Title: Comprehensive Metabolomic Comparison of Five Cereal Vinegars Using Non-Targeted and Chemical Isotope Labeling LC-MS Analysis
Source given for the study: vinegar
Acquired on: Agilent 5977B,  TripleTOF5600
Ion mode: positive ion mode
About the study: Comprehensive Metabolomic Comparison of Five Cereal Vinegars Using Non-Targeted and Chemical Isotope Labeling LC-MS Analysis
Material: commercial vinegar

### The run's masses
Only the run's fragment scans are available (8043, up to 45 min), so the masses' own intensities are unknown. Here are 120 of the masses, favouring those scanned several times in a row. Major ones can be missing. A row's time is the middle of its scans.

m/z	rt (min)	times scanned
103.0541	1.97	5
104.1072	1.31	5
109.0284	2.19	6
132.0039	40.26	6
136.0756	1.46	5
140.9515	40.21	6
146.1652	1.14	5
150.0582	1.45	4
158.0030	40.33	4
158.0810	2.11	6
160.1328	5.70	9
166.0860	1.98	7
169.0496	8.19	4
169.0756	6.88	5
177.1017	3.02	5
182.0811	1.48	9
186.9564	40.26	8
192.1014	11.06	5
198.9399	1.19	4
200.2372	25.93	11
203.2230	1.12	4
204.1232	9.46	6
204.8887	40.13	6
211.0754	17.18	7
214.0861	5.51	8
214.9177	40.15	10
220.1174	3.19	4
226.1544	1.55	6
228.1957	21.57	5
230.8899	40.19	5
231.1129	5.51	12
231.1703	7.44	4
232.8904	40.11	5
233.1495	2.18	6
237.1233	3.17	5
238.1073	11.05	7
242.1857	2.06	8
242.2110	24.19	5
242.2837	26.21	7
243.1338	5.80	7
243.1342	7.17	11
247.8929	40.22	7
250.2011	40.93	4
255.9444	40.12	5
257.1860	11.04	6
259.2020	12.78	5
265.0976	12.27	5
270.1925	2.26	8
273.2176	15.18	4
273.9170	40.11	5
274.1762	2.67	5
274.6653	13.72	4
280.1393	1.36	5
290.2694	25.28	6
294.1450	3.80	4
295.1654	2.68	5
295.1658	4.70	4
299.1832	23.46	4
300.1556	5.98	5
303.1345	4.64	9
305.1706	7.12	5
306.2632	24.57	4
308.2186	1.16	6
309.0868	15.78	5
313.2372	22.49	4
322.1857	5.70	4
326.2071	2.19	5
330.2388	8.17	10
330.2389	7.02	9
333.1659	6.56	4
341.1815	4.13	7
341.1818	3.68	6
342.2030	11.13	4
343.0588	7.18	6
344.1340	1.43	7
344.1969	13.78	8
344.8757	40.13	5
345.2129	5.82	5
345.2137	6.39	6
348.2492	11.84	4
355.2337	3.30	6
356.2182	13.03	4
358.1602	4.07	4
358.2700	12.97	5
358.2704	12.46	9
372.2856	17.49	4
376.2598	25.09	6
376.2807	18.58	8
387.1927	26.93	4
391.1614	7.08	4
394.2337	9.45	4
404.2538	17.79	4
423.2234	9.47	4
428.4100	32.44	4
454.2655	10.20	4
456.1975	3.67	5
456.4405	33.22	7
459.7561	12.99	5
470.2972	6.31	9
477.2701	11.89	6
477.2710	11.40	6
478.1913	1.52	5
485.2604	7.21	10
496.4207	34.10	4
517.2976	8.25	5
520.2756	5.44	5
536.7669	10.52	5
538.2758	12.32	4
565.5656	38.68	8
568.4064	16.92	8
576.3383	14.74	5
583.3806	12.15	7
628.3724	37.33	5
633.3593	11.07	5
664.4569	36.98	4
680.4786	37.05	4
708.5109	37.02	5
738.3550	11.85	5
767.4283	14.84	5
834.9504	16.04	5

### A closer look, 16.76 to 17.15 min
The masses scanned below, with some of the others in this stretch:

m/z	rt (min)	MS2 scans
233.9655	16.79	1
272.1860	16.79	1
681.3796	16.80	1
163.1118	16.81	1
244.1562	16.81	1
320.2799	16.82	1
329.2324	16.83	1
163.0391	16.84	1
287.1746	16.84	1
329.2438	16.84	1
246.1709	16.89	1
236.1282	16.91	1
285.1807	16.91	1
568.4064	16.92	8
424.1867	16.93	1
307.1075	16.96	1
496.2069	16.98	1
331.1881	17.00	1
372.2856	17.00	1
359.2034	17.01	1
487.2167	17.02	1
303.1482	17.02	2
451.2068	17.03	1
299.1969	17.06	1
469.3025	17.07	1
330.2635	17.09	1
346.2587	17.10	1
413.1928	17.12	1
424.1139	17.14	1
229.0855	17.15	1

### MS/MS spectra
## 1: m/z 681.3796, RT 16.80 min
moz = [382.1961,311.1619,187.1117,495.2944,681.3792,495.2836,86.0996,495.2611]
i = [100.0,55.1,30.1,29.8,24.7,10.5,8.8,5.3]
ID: Ranked ion formulas (unconfirmed): C34H58NaO12+ 0.23; C31H57N2O14+ 0.13. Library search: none.

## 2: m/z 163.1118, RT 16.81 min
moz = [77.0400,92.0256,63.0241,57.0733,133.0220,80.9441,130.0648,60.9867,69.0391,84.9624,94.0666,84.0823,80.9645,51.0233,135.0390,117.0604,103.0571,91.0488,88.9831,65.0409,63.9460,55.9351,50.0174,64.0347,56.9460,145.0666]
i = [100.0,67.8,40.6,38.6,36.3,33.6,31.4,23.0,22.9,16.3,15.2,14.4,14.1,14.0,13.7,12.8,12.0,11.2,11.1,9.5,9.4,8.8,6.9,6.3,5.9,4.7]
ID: Small ions: 51.0233 C4H3+. No confident formula. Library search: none.

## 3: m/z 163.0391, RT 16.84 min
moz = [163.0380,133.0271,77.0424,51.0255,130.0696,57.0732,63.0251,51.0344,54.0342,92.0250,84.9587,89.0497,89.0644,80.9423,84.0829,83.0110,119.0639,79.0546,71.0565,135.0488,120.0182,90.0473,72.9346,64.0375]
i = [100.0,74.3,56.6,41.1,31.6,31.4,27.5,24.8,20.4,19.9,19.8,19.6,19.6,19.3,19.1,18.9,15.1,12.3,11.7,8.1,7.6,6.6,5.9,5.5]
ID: Ion C9H7O3+, likely [M+H]+ of C9H6O3; structure open. Some main peaks are unassigned, so the spectrum may be mixed.

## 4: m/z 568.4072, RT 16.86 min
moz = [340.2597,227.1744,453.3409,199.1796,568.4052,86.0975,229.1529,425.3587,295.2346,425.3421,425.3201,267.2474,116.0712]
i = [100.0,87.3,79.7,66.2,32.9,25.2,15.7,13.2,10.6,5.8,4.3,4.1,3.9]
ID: Ion C29H54N5O6+, likely [M+H]+ of C29H53N5O6; structure open. Estimated probability 0.99.
Assigned peaks: 568.4052 C29H54N5O6+ (precursor); 340.2597 C18H34N3O3+; 295.2346 C12H31N4O4+; 86.0975 C5H12N+
Possible structures for C29H53N5O6 [M+H]+ (probability): CCC(C)C(N)C(=O)NC(CC(C)C)C(=O)NC(C(=O)NC(C(=O)N1CCCC1C(=O)O)C(C)CC)C(C)CC (in silico) 0.07; CCC(C)C(NC(=O)C(CC(C)C)NC(=O)C(N)CC(C)C)C(=O)NC(CC(C)C)C(=O)N1CCCC1C(=O)O (in silico) 0.03; something else 0.90

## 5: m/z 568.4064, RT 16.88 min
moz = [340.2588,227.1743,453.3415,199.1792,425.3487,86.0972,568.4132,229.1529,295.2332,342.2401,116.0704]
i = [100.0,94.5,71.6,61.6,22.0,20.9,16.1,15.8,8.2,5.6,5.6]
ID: Ion C29H54N5O6+, likely [M+H]+ of C29H53N5O6; structure open. Estimated probability 0.99.
Assigned peaks: 568.4132 C29H54N5O6+ (precursor); 425.3487 C23H45N4O3+; 342.2401 C17H32N3O4+; 340.2588 C18H34N3O3+; 295.2332 C12H31N4O4+; 116.0704 C5H10NO2+; 86.0972 C5H12N+
Possible structures for C29H53N5O6 [M+H]+ (probability): CCC(C)C(N)C(=O)NC(CC(C)C)C(=O)NC(C(=O)NC(C(=O)N1CCCC1C(=O)O)C(C)CC)C(C)CC (in silico) 0.07; CCC(C)C(NC(=O)C(CC(C)C)NC(=O)C(N)CC(C)C)C(=O)NC(CC(C)C)C(=O)N1CCCC1C(=O)O (in silico) 0.03; something else 0.90

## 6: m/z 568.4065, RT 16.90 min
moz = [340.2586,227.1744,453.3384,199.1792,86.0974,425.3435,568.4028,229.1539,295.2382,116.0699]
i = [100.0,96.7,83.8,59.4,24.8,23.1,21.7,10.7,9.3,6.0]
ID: Ion C29H54N5O6+, likely [M+H]+ of C29H53N5O6; structure open. Estimated probability 0.99.
Assigned peaks: 568.4028 C29H54N5O6+ (precursor); 340.2586 C18H34N3O3+; 295.2382 C17H31N2O2+; 86.0974 C5H12N+
Possible structures for C29H53N5O6 [M+H]+ (probability): CCC(C)C(N)C(=O)NC(CC(C)C)C(=O)NC(C(=O)NC(C(=O)N1CCCC1C(=O)O)C(C)CC)C(C)CC (in silico) 0.07; CCC(C)C(NC(=O)C(CC(C)C)NC(=O)C(N)CC(C)C)C(=O)NC(CC(C)C)C(=O)N1CCCC1C(=O)O (in silico) 0.03; something else 0.90

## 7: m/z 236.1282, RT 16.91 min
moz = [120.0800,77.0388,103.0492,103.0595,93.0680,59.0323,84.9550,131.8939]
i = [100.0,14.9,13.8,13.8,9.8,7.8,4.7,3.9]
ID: Ion C13H18NO3+, likely [M+H]+ of C13H17NO3; structure open. This scan alone may not settle the call. Estimated probability 0.73.
Assigned peaks: 120.0800 C8H10N+; 77.0388 C6H5+

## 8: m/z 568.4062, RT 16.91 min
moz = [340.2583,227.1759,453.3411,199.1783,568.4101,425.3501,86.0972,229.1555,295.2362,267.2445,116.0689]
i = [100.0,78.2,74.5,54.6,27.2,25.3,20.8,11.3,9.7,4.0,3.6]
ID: Ion C29H54N5O6+, likely [M+H]+ of C29H53N5O6; structure open. Estimated probability 0.99.
Assigned peaks: 568.4101 C29H54N5O6+ (precursor); 425.3501 C23H45N4O3+; 340.2583 C18H34N3O3+; 229.1555 C11H21N2O3+; 227.1759 C12H23N2O2+; 86.0972 C5H12N+
Possible structures for C29H53N5O6 [M+H]+ (probability): CCC(C)C(N)C(=O)NC(CC(C)C)C(=O)NC(C(=O)NC(C(=O)N1CCCC1C(=O)O)C(C)CC)C(C)CC (in silico) 0.07; CCC(C)C(NC(=O)C(CC(C)C)NC(=O)C(N)CC(C)C)C(=O)NC(CC(C)C)C(=O)N1CCCC1C(=O)O (in silico) 0.03; something else 0.90

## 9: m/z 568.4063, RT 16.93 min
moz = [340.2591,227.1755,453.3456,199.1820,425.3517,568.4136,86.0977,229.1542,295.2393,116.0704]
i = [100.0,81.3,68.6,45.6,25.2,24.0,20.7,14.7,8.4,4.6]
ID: Ion C29H54N5O6+, likely [M+H]+ of C29H53N5O6; structure open. Estimated probability 0.99.
Assigned peaks: 568.4136 C29H54N5O6+ (precursor); 340.2591 C18H34N3O3+; 295.2393 C17H31N2O2+; 229.1542 C11H21N2O3+; 227.1755 C12H23N2O2+; 116.0704 C5H10NO2+
Possible structures for C29H53N5O6 [M+H]+ (probability): CCC(C)C(N)C(=O)NC(CC(C)C)C(=O)NC(C(=O)NC(C(=O)N1CCCC1C(=O)O)C(C)CC)C(C)CC (in silico) 0.07; CCC(C)C(NC(=O)C(CC(C)C)NC(=O)C(N)CC(C)C)C(=O)NC(CC(C)C)C(=O)N1CCCC1C(=O)O (in silico) 0.03; something else 0.90

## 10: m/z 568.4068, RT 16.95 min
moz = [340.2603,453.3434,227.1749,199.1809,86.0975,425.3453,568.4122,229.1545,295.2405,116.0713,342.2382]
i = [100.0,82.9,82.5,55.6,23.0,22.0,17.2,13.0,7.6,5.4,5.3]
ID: Ion C29H54N5O6+, likely [M+H]+ of C29H53N5O6; structure open. Estimated probability 0.99.
Assigned peaks: 568.4122 C29H54N5O6+ (precursor); 453.3434 C24H45N4O4+; 342.2382 C17H32N3O4+; 340.2603 C18H34N3O3+; 229.1545 C11H21N2O3+; 227.1749 C12H23N2O2+; 199.1809 C11H23N2O+; 116.0713 C5H10NO2+; 86.0975 C5H12N+
Possible structures for C29H53N5O6 [M+H]+ (probability): CCC(C)C(N)C(=O)NC(CC(C)C)C(=O)NC(C(=O)NC(C(=O)N1CCCC1C(=O)O)C(C)CC)C(C)CC (in silico) 0.07; CCC(C)C(NC(=O)C(CC(C)C)NC(=O)C(N)CC(C)C)C(=O)NC(CC(C)C)C(=O)N1CCCC1C(=O)O (in silico) 0.03; something else 0.90

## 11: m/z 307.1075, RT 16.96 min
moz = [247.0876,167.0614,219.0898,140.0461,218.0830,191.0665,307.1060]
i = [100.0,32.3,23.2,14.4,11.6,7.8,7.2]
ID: Ion C18H15N2O3+, likely [M+H]+ of C18H14N2O3; structure open. Estimated probability 0.78.
Assigned peaks: 307.1060 C18H15N2O3+ (precursor); 247.0876 C16H11N2O+; 218.0830 C15H10N2+•; 167.0614 C11H7N2+; 140.0461 C7H8O3+•

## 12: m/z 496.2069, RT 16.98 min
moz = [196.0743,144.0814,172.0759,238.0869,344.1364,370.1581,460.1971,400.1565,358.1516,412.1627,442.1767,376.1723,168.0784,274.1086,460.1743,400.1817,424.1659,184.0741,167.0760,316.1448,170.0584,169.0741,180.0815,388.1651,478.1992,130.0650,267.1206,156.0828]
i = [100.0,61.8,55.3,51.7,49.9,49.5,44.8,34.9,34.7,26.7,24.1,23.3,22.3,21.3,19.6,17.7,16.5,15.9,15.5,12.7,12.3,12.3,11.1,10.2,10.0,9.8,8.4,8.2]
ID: Tentative composition C26H30N3O7+. Estimated probability 0.51.
Assigned peaks: 478.1992 C26H28N3O6+; 442.1767 C26H24N3O4+; 424.1659 C26H22N3O3+; 412.1627 C22H24N2O6+•; 400.1565 C25H22NO4+; 388.1651 C23H22N3O3+; 370.1581 C25H22O3+•; 358.1516 C19H22N2O5+•; 344.1364 C18H20N2O5+•; 316.1448 C20H18N3O+; 274.1086 C15H16NO4+; 267.1206 C9H19N2O7+; 238.0869 C15H12NO2+; 196.0743 C10H12O4+•; 180.0815 C13H10N+; 172.0759 C11H10NO+; 170.0584 C8H10O4+•; 169.0741 C8H11NO3+•; 168.0784 C9H12O3+•; 144.0814 C10H10N+; 130.0650 C9H8N+

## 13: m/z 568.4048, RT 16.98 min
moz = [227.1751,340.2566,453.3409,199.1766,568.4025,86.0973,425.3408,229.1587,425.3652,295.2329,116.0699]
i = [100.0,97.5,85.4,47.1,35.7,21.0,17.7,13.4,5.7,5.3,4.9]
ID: Ion C29H54N5O6+, likely [M+H]+ of C29H53N5O6; structure open. Estimated probability 0.99.
Assigned peaks: 568.4025 C29H54N5O6+ (precursor); 425.3408 C27H43N3O+•; 340.2566 C13H34N5O5+; 295.2329 C12H31N4O4+; 229.1587 C16H21O+; 227.1751 C12H23N2O2+; 116.0699 C5H10NO2+; 86.0973 C5H12N+
Possible structures for C29H53N5O6 [M+H]+ (probability): CCC(C)C(N)C(=O)NC(CC(C)C)C(=O)NC(C(=O)NC(C(=O)N1CCCC1C(=O)O)C(C)CC)C(C)CC (in silico) 0.07; CCC(C)C(NC(=O)C(CC(C)C)NC(=O)C(N)CC(C)C)C(=O)NC(CC(C)C)C(=O)N1CCCC1C(=O)O (in silico) 0.03; something else 0.90

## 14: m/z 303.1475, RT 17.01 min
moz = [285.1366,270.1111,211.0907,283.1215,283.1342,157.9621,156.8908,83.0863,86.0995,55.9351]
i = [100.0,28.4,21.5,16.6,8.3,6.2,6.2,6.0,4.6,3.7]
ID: Mass differences fit H2O to 285.1366. Small ions: 83.0863 C6H11+. Ranked ion formulas (unconfirmed): C13H24N2O4P+ 0.20. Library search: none.

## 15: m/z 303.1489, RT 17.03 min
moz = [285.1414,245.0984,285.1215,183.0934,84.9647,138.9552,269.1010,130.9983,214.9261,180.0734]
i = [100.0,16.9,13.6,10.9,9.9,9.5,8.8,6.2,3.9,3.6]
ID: Ranked ion formulas (unconfirmed): C18H24O2P+ 0.32. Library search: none.

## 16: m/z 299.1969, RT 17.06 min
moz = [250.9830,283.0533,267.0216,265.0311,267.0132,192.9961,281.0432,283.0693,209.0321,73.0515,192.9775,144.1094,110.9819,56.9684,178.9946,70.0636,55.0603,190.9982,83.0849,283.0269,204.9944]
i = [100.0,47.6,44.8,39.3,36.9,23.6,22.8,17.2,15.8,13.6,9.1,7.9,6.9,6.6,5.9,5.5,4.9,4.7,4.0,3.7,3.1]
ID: Ion formula C15H27N2O4+; adduct and structure open. This scan alone may not settle the call. Some main peaks are unassigned, so the spectrum may be mixed.

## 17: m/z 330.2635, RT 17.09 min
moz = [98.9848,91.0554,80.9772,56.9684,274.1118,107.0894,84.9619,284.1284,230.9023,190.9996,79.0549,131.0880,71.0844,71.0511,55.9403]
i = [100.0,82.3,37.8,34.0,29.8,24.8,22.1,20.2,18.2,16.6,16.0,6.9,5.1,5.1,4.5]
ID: Tentative composition C18H36NO4+. Some main peaks are unassigned, so the spectrum may be mixed.

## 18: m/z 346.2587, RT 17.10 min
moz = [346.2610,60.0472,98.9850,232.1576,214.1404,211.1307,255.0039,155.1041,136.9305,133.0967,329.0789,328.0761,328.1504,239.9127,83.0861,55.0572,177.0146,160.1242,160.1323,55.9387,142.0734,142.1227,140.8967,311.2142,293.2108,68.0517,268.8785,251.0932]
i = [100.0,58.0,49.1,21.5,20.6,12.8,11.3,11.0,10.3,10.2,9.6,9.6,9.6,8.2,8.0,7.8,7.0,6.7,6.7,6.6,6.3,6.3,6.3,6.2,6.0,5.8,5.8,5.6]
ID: Small ions: 133.0967 C5H13N2O2+, 83.0861 C6H11+. No confident formula. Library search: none.

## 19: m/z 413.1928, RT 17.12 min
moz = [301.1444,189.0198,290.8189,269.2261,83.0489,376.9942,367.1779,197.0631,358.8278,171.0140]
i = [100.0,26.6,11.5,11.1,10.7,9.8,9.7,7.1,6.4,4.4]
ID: Tentative composition C22H30NaO6+. Estimated probability 0.73.
Assigned peaks: 301.1444 C18H21O4+; 83.0489 C5H7O+

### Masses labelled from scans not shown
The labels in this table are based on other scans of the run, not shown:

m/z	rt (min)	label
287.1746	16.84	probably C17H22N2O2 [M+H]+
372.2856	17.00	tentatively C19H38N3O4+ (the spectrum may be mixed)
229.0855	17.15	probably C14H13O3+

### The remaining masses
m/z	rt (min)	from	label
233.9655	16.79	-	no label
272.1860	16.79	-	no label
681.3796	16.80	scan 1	no label
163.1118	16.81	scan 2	no label
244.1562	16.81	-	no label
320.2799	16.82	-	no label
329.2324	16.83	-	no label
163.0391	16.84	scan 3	probably C9H6O3 [M+H]+ (the spectrum may be mixed)
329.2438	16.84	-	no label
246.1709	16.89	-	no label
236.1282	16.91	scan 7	probably C13H17NO3 [M+H]+
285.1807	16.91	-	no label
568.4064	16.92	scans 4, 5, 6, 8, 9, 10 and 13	probably C29H53N5O6 [M+H]+
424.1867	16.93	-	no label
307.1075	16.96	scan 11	probably C18H14N2O3 [M+H]+
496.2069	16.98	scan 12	tentatively C26H30N3O7+
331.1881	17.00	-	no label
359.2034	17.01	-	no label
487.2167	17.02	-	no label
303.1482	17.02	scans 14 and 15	no label
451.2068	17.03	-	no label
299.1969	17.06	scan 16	probably C15H27N2O4+ (the spectrum may be mixed)
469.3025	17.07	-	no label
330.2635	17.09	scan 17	tentatively C18H36NO4+ (the spectrum may be mixed)
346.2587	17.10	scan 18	no label
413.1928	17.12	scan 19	tentatively C22H30NaO6+
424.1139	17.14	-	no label